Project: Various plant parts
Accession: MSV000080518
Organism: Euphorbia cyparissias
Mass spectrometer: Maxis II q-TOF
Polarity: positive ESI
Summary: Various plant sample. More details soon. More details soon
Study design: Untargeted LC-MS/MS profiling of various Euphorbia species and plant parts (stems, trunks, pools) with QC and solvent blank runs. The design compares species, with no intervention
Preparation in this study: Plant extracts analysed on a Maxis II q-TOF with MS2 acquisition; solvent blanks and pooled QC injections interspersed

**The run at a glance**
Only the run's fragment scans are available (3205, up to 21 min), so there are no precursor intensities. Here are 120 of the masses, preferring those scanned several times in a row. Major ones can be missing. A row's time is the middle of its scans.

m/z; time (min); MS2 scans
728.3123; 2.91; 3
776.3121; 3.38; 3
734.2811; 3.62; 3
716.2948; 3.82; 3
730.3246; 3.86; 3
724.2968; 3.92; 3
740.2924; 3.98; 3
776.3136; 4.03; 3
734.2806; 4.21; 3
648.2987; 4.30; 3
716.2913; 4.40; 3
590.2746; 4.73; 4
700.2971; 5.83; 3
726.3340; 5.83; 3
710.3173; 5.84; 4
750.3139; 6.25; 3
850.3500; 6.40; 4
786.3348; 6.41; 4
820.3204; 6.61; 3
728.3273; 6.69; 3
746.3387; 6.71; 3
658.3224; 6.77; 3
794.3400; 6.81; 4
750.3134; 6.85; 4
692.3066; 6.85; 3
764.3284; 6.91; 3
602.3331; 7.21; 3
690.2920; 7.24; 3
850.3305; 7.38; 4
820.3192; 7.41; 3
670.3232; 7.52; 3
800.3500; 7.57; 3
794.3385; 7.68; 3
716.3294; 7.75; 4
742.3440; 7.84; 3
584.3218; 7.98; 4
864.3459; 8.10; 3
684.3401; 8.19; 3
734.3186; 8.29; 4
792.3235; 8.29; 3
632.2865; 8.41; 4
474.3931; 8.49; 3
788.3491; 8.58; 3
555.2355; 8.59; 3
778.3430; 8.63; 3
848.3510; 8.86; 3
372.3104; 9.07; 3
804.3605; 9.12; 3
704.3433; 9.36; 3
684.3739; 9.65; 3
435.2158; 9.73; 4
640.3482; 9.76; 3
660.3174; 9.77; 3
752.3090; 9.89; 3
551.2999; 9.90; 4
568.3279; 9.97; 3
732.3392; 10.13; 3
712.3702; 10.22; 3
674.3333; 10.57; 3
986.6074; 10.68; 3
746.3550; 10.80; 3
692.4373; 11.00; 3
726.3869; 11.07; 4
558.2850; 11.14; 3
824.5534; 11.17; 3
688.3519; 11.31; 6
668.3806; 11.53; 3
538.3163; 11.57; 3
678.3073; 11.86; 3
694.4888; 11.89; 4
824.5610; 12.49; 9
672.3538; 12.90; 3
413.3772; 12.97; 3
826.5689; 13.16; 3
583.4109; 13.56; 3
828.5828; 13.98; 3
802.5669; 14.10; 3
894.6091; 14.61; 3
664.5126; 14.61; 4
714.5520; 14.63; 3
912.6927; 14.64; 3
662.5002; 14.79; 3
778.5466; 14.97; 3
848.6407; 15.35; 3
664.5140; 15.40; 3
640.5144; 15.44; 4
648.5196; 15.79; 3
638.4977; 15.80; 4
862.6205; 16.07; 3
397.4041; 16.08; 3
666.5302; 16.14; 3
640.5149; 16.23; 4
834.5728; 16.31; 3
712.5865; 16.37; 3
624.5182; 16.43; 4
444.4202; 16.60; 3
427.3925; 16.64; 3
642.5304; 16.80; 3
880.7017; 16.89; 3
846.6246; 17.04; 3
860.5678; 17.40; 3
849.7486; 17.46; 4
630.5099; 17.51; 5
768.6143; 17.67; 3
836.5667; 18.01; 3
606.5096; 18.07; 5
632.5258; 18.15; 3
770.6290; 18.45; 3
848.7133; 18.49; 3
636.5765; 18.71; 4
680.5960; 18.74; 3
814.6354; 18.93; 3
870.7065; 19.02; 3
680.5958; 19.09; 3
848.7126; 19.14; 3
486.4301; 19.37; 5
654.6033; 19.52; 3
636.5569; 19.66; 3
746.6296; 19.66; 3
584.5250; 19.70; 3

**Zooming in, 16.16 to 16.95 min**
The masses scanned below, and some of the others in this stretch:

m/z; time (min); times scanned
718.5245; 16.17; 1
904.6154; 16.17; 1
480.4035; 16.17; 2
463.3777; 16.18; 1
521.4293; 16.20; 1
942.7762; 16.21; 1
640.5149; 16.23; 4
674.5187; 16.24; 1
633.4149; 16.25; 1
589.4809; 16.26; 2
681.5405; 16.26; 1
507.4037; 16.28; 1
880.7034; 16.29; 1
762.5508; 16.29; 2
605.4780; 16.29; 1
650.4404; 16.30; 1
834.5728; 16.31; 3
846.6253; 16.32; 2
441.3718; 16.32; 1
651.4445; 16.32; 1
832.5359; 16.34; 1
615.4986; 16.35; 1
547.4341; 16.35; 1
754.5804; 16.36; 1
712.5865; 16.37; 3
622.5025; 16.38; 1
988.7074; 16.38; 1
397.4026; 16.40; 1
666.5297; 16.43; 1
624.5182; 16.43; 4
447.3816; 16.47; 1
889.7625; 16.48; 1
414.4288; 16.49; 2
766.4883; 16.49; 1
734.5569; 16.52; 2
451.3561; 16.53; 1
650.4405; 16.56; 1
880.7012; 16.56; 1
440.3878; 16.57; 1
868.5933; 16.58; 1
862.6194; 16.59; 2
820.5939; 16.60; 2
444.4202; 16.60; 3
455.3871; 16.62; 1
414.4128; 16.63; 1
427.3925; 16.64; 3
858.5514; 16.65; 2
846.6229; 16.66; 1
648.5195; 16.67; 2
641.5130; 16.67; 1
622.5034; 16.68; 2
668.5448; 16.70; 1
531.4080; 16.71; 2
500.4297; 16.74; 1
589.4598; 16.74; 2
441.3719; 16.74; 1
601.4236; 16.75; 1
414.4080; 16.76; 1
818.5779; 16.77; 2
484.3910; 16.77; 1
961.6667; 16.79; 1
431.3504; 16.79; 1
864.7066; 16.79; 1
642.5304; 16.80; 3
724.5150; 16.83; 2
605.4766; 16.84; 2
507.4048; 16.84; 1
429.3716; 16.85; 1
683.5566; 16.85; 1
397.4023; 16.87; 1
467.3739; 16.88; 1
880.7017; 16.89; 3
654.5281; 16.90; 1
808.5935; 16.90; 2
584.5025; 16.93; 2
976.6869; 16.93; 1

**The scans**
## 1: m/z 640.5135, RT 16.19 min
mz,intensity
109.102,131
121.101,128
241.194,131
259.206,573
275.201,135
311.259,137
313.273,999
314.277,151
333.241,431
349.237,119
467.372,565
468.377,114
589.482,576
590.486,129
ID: Ion formula probably C37H70NO7+. Another ion of the same compound would help confirm this.
Assigned peaks:
109.102: C8H13+
121.101: C9H13+
241.194: C18H25+
259.206: C18H27O+
275.201: C18H27O2+
311.259: C19H35O3+
313.273: C19H37O3+
333.241: C21H33O3+
349.237: C21H33O4+
467.372: C28H51O5+

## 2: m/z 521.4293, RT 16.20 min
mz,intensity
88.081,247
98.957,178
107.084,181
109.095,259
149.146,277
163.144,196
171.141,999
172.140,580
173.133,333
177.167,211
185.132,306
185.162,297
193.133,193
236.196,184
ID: Ion formula probably C31H57N2O4+. This scan alone may not settle the call. Some main peaks are unassigned, so the spectrum may be mixed.

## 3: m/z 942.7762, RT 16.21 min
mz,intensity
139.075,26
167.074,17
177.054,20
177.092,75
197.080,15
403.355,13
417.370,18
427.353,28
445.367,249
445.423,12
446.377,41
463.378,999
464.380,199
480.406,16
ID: C58H104NO8+; most likely C29H50O4 as [2M+NH4]+. No structure assigned. Another ion of the same compound would help confirm this.
Assigned peaks:
177.092: C11H13O2+
445.367: C29H49O3+
446.377: C32H48N+
463.378: C29H51O4+

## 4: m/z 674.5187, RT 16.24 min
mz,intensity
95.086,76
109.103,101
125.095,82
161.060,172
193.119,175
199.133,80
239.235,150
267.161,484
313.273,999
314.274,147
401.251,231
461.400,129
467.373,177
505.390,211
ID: Ion formula C37H72NO9+; adduct and structure open.
Assigned peaks:
95.086: C7H11+
161.060: C10H9O2+
199.133: C11H19O3+
239.235: C16H31O+
267.161: C18H21NO+•
313.273: C19H37O3+
401.251: C21H37O7+
467.373: C28H51O5+

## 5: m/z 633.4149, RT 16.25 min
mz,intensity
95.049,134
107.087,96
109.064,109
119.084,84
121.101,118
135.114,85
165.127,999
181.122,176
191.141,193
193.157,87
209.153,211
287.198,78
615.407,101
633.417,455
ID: Ion formula probably C40H57O6+.
Assigned peaks:
95.049: C6H7O+
107.087: C8H11+
109.064: C7H9O+
121.101: C9H13+
165.127: C11H17O+
181.122: C11H17O2+
209.153: C13H21O2+
615.407: C40H55O5+
633.417: C40H57O6+ precursor

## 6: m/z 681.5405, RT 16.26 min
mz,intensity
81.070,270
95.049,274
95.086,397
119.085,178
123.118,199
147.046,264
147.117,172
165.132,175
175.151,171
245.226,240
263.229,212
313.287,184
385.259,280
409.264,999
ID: Small ions: 147.117 C11H15+, 119.085 C9H11+, 95.086 C7H11+, 81.070 C6H9+. No confident formula. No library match.

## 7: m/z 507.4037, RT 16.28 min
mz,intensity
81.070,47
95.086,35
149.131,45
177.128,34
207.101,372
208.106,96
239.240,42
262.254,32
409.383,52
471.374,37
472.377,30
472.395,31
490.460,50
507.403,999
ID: Ion formula probably C31H55O5+.
Assigned peaks:
81.070: C6H9+
95.086: C7H11+
177.128: C12H17O+
207.101: C12H15O3+
409.383: C30H49+
507.403: C31H55O5+ precursor

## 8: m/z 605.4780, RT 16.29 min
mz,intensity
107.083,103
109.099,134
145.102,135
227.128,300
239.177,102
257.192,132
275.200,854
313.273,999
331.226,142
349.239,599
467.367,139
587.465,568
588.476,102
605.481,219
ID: Ion formula probably C37H65O6+.
Assigned peaks:
145.102: C11H13+
227.128: C12H19O4+
257.192: C18H25O+
275.200: C18H27O2+
313.273: C19H37O3+
331.226: C21H31O3+
349.239: C21H33O4+
587.465: C37H63O5+
588.476: C37H64O5+•
605.481: C37H65O6+ precursor

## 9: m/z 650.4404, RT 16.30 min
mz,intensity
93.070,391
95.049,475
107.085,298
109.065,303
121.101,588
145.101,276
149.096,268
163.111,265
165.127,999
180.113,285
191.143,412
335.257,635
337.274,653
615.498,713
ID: Ion formula probably C40H60NO6+.
Assigned peaks:
93.070: C7H9+
95.049: C6H7O+
107.085: C8H11+
109.065: C7H9O+
121.101: C9H13+
145.101: C11H13+
149.096: C10H13O+
163.111: C11H15O+
165.127: C11H17O+
191.143: C13H19O+
335.257: C21H35O3+
337.274: C21H37O3+

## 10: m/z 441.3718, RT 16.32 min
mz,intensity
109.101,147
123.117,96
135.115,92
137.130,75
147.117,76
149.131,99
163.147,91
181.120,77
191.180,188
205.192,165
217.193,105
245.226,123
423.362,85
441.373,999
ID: C30H49O2+; most likely C30H48O2 as [M+H]+. No structure assigned.
Assigned peaks:
109.101: C8H13+
123.117: C9H15+
147.117: C11H15+
163.147: C12H19+
191.180: C14H23+
217.193: C16H25+
245.226: C18H29+
423.362: C30H47O+
441.373: C30H49O2+ precursor

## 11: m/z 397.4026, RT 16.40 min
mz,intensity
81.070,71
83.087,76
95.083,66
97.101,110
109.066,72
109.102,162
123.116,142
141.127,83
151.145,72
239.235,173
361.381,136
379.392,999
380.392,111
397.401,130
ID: Ion formula C26H53O2+; adduct and structure open. Likely class: Fatty Acyls.
Assigned peaks:
81.070: C6H9+
97.101: C7H13+
109.102: C8H13+
123.116: C9H15+
141.127: C9H17O+
239.235: C16H31O+
361.381: C26H49+
379.392: C26H51O+
397.401: C26H53O2+ precursor

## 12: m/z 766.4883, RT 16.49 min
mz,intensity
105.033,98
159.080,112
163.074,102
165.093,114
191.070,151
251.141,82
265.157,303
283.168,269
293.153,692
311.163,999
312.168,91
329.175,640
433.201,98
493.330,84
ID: Ion formula probably C45H68NO9+.
Assigned peaks:
105.033: C7H5O+
159.080: C11H11O+
191.070: C11H11O3+
251.141: C18H19O+
265.157: C19H21O+
283.168: C19H23O2+
293.153: C20H21O2+
311.163: C20H23O3+
329.175: C20H25O4+
433.201: C27H29O5+
493.330: C32H45O4+

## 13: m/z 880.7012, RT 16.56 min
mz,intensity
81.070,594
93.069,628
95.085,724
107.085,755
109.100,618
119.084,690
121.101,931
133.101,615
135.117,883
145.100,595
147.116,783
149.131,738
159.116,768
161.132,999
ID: Ion formula probably C55H94NO7+.
Assigned peaks:
81.070: C6H9+
93.069: C7H9+
95.085: C7H11+
107.085: C8H11+
109.100: C8H13+
119.084: C9H11+
121.101: C9H13+
133.101: C10H13+
135.117: C10H15+
145.100: C11H13+
147.116: C11H15+
159.116: C12H15+
161.132: C12H17+

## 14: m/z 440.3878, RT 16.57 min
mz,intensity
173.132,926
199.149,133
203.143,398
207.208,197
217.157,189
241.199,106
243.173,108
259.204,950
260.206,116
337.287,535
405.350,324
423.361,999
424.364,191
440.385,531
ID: Ion formula probably C30H50NO+.
Assigned peaks:
173.132: C13H17+
199.149: C15H19+
203.143: C14H19O+
217.157: C15H21O+
243.173: C17H23O+
259.204: C18H27O+
337.287: C25H37+
405.350: C30H45+
423.361: C30H47O+
440.385: C30H50NO+ precursor

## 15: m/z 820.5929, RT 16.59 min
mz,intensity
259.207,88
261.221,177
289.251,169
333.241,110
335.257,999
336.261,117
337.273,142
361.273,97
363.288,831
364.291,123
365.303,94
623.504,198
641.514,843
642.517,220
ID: monogalactosyldiacylglycerol; MGDG 18:3_20:3; C47H78O10; [M+NH4]+. Double-bond positions are not determined.
Assigned peaks:
259.207: C18H27O+
261.221: C18H29O+
289.251: C20H33O+
333.241: C21H33O3+
335.257: C21H35O3+
337.273: C21H37O3+
361.273: C23H37O3+
363.288: C23H39O3+
365.303: C23H41O3+
623.504: C41H67O4+
641.514: C41H69O5+

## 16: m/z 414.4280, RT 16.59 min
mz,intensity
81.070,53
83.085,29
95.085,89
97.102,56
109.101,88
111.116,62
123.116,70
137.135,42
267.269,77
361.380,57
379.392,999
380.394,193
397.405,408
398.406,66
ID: C26H56NO2+; most likely C26H52O2 as [M+NH4]+. No structure assigned. Likely class: Fatty Acyls.
Assigned peaks:
81.070: C6H9+
95.085: C7H11+
97.102: C7H13+
109.101: C8H13+
111.116: C8H15+
123.116: C9H15+
361.380: C26H49+
379.392: C26H51O+
397.405: C26H53O2+

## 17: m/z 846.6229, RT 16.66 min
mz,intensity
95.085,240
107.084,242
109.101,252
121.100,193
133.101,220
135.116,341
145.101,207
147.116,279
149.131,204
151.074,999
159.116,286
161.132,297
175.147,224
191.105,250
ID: Small ions: 161.132 C12H17+, 145.101 C11H13+, 135.116 C10H15+, 133.101 C10H13+, 95.085 C7H11+. No confident formula. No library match.

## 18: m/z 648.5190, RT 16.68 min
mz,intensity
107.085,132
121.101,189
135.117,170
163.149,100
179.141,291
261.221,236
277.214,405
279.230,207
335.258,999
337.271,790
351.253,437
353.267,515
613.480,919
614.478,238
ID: Ion formula C39H70NO6+; adduct and structure open. Likely class: Glycerolipids.
Assigned peaks:
107.085: C8H11+
121.101: C9H13+
135.117: C10H15+
163.149: C12H19+
261.221: C18H29O+
277.214: C18H29O2+
279.230: C18H31O2+
335.258: C21H35O3+
337.271: C21H37O3+
351.253: C21H35O4+
353.267: C21H37O4+
613.480: C39H65O5+
614.478: C38H64NO5+

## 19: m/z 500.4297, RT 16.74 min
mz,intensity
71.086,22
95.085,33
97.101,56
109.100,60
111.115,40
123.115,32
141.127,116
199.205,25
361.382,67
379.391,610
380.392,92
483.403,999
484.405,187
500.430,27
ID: C29H58NO5+; most likely C29H54O5 as [M+NH4]+. No structure assigned.
Assigned peaks:
97.101: C7H13+
109.100: C8H13+
141.127: C9H17O+
361.382: C26H49+
379.391: C26H51O+
483.403: C29H55O5+
500.430: C29H58NO5+ precursor

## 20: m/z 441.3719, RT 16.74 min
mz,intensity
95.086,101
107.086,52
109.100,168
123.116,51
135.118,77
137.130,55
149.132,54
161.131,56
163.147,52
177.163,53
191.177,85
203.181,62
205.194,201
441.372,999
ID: Ion formula C30H49O2+; adduct and structure open.
Assigned peaks:
95.086: C7H11+
107.086: C8H11+
109.100: C8H13+
123.116: C9H15+
135.118: C10H15+
149.132: C11H17+
163.147: C12H19+
177.163: C13H21+
203.181: C15H23+
205.194: C15H25+
441.372: C30H49O2+ precursor

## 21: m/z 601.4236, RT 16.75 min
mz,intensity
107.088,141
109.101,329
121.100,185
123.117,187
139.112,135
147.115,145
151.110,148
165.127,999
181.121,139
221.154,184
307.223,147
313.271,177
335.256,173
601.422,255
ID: Ion formula C40H57O4+; adduct and structure open. Likely class: Prenol lipids.
Assigned peaks:
109.101: C8H13+
123.117: C9H15+
139.112: C9H15O+
165.127: C11H17O+
221.154: C14H21O2+
335.256: C21H35O3+
601.422: C40H57O4+ precursor

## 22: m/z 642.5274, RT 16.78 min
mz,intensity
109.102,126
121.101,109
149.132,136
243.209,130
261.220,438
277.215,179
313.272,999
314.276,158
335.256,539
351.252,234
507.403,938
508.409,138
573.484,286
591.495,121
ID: Ion formula probably C37H72NO7+.
Assigned peaks:
109.102: C8H13+
121.101: C9H13+
149.132: C11H17+
243.209: C18H27+
261.220: C18H29O+
277.215: C18H29O2+
313.272: C19H37O3+
335.256: C21H35O3+
351.252: C21H35O4+

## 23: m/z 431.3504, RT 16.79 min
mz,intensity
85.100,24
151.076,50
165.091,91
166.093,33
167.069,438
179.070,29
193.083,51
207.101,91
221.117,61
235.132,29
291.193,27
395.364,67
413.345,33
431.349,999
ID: C28H47O3+; most likely C28H46O3 as [M+H]+. No structure assigned.
Possible structures for C28H46O3 [M+H]+ (probability):
0.25 CC(=CCC1=C(O)C(C)=C(C)C(=O)C1=O)CCCC(C)CCCC(C)CCCC(C)C
0.19 CC1=C(C)C2=C(CCC(C)(CCCC(C)CCCC(C)CCCC(C)C)O2)C(=O)C1=O
0.03 2-hexadecyl-2,7,8-trimethyl-3,4-dihydrochromene-5,6-dione, CCCCCCCCCCCCCCCCC1(C)CCC2=C(O1)C(C)=C(C)C(=O)C2=O
0.53 not listed
Assigned peaks:
85.100: C6H13+
151.076: C9H11O2+
165.091: C10H13O2+
167.069: C9H11O3+
179.070: C10H11O3+
207.101: C12H15O3+
221.117: C13H17O3+
235.132: C14H19O3+
291.193: C18H27O3+
413.345: C28H45O2+
431.349: C28H47O3+ precursor

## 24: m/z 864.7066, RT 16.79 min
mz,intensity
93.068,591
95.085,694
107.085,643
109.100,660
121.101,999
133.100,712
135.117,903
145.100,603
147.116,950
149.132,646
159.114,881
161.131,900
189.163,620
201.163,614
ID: Small ions: 149.132 C11H17+, 135.117 C10H15+, 121.101 C9H13+, 95.085 C7H11+. No confident formula. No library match.

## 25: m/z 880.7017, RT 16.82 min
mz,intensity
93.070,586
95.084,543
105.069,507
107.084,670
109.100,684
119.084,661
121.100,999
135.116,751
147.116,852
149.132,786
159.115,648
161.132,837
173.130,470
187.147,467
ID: Ion formula probably C55H94NO7+.
Assigned peaks:
93.070: C7H9+
95.084: C7H11+
105.069: C8H9+
109.100: C8H13+
119.084: C9H11+
121.100: C9H13+
135.116: C10H15+
147.116: C11H15+
149.132: C11H17+
161.132: C12H17+
187.147: C14H19+

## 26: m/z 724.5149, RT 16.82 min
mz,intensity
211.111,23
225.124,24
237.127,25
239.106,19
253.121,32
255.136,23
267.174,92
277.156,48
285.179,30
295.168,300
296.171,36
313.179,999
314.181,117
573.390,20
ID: Ion formula probably C44H70NO7+.
Assigned peaks:
267.174: C19H23O+
295.168: C20H23O2+
313.179: C20H25O3+

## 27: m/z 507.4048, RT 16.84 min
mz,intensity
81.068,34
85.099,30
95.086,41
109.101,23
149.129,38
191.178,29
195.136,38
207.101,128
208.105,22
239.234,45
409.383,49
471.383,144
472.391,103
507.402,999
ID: Ion formula probably C31H55O5+.
Assigned peaks:
95.086: C7H11+
109.101: C8H13+
191.178: C14H23+
207.101: C12H15O3+
409.383: C30H49+
471.383: C31H51O3+
472.391: C31H52O3+•
507.402: C31H55O5+ precursor

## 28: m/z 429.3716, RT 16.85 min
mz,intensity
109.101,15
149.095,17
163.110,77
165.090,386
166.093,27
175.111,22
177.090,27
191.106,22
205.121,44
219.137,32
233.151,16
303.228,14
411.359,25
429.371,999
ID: Ion formula C29H49O2+; adduct and structure open. Likely class: Prenol lipids.
Assigned peaks:
149.095: C10H13O+
165.090: C10H13O2+
175.111: C12H15O+
177.090: C11H13O2+
191.106: C12H15O2+
205.121: C13H17O2+
219.137: C14H19O2+
411.359: C29H47O+
429.371: C29H49O2+ precursor

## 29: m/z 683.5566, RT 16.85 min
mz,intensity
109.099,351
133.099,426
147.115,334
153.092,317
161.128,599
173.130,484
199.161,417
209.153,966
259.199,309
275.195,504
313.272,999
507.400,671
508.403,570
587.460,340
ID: Ion formula probably C39H75N2O7+. Another ion of the same compound would help confirm this.
Assigned peaks:
153.092: C9H13O2+
161.128: C7H17N2O2+
209.153: C13H21O2+
275.195: C13H27N2O4+
313.272: C19H37O3+
507.400: C26H55N2O7+
508.403: C30H54NO5+
587.460: C32H63N2O7+

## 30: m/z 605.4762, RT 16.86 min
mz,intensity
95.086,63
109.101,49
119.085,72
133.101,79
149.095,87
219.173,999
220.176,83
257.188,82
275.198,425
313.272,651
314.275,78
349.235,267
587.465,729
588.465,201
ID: Ion formula probably C37H65O6+.
Assigned peaks:
95.086: C7H11+
109.101: C8H13+
119.085: C9H11+
133.101: C10H13+
149.095: C10H13O+
219.173: C15H23O+
275.198: C18H27O2+
313.272: C19H37O3+
349.235: C21H33O4+
587.465: C37H63O5+

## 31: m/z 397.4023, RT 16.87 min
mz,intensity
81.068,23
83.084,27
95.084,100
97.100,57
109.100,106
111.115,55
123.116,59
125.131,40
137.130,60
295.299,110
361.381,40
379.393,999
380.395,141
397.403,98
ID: C26H53O2+; most likely C26H52O2 as [M+H]+. No structure assigned. Likely class: Fatty Acyls.
Possible structures for C26H52O2 [M+H]+ (probability):
0.07 CCCCCCCCCCCCCCCCCCCC(=O)CCCCCCO (in silico)
0.03 CCCCCCCCCCCCCCCCCCCC(=O)CC(O)CCCC (in silico)
0.90 not listed
Assigned peaks:
95.084: C7H11+
97.100: C7H13+
123.116: C9H15+
295.299: C20H39O+
361.381: C26H49+
379.393: C26H51O+
397.403: C26H53O2+ precursor

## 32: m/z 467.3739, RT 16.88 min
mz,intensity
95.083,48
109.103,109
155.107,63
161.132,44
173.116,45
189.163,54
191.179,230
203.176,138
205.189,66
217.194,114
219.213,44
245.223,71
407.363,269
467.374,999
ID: Ion formula probably C28H51O5+. Possibly formed in the source.

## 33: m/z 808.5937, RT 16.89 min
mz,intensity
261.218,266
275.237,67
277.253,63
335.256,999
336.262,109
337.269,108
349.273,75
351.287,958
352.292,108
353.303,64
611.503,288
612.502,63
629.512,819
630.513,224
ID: Precursor ion composition C46H82NO10+; no structure assigned.
Assigned peaks:
275.237: C19H31O+
277.253: C19H33O+
335.256: C21H35O3+
349.273: C22H37O3+
351.287: C22H39O3+
353.303: C22H41O3+
611.503: C40H67O4+
612.502: C39H66NO4+
629.512: C40H69O5+

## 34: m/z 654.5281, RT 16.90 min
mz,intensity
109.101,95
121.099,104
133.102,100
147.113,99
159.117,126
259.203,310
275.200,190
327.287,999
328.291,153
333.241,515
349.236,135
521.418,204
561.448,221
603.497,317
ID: C38H72NO7+; most likely C38H68O7 as [M+NH4]+. No structure assigned.
Assigned peaks:
109.101: C8H13+
133.102: C10H13+
159.117: C12H15+
275.200: C18H27O2+
327.287: C20H39O3+
333.241: C21H33O3+
349.236: C21H33O4+
521.418: C32H57O5+
561.448: C35H61O5+

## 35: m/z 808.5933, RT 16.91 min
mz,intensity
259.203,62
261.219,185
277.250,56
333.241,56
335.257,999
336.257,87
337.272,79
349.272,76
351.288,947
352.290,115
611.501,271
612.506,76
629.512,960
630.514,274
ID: Level 4: C46H82NO10+.
Assigned peaks:
333.241: C21H33O3+
335.257: C21H35O3+
337.272: C21H37O3+
349.272: C22H37O3+
351.288: C22H39O3+
611.501: C40H67O4+
629.512: C40H69O5+

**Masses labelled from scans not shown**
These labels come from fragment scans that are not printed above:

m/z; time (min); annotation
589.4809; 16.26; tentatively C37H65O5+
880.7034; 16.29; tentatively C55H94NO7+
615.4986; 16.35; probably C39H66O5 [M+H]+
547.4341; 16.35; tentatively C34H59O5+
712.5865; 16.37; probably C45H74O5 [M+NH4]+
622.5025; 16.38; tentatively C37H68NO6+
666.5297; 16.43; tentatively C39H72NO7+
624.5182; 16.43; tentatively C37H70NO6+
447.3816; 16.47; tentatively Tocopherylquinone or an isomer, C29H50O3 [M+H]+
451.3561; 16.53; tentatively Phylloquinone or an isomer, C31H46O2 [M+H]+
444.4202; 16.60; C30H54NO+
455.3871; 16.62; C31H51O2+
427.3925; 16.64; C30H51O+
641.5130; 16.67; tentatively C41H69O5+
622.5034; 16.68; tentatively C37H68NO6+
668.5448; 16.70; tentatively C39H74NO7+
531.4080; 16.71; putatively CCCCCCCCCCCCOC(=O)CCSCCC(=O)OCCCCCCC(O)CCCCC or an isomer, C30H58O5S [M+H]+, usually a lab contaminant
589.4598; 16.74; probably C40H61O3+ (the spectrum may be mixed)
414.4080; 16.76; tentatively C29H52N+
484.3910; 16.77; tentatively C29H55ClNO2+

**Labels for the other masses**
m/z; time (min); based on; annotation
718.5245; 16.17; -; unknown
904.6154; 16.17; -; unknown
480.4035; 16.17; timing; probably [M+NH4]+ of the molecule that gives 942.7762 (C29H50O4)
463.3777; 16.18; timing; probably [M+H]+ of the molecule that gives 942.7762 (C29H50O4)
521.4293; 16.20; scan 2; tentatively C31H57N2O4+ (the spectrum may be mixed)
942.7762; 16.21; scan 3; probably C29H50O4 [2M+NH4]+
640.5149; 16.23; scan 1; tentatively C37H70NO7+
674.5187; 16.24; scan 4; C37H72NO9+
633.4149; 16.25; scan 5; tentatively C40H57O6+
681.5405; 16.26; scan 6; unknown
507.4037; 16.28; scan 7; tentatively C31H55O5+
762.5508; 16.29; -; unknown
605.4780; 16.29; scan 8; tentatively C37H65O6+
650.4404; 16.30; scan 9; tentatively C40H60NO6+
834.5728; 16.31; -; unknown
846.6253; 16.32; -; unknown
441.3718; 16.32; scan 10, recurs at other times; probably C30H48O2 [M+H]+ (perhaps background, or a peak's tail)
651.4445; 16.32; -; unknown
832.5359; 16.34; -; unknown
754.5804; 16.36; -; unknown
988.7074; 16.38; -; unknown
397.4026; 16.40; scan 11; C26H53O2+
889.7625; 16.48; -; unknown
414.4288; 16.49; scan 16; probably C26H52O2 [M+NH4]+
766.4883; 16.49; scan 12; tentatively C45H68NO9+
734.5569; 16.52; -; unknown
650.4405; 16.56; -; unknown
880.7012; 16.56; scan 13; tentatively C55H94NO7+
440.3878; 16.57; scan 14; tentatively C30H50NO+
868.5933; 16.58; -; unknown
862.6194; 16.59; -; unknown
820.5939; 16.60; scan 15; MGDG 18:3_20:3, C47H78O10 [M+NH4]+
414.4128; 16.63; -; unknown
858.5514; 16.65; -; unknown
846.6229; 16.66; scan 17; unknown
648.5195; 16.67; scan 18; C39H70NO6+
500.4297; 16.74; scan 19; probably C29H54O5 [M+NH4]+
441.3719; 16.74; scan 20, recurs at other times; C30H49O2+ (perhaps background, or a peak's tail)
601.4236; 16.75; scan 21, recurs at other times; C40H57O4+ (perhaps background, or a peak's tail)
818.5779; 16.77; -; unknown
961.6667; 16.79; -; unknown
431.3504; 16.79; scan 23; probably C28H46O3 [M+H]+
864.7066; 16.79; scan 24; unknown
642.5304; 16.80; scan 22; tentatively C37H72NO7+
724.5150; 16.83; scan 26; tentatively C44H70NO7+
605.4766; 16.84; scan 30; tentatively C37H65O6+
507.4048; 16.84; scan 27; tentatively C31H55O5+
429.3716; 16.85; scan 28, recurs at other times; C29H49O2+ (perhaps background, or a peak's tail)
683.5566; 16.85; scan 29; tentatively C39H75N2O7+
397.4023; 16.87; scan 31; probably C26H52O2 [M+H]+
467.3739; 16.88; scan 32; tentatively C28H51O5+
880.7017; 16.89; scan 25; tentatively C55H94NO7+
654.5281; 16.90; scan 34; probably C38H68O7 [M+NH4]+
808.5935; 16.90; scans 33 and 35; C46H82NO10+
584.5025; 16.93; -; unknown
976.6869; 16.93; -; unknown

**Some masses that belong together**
- At 16.21 min, 3 masses probably come from one molecule, C29H50O4: 942.7762 [2M+NH4]+, 463.3777 [M+H]+ and 480.4035 [M+NH4]+.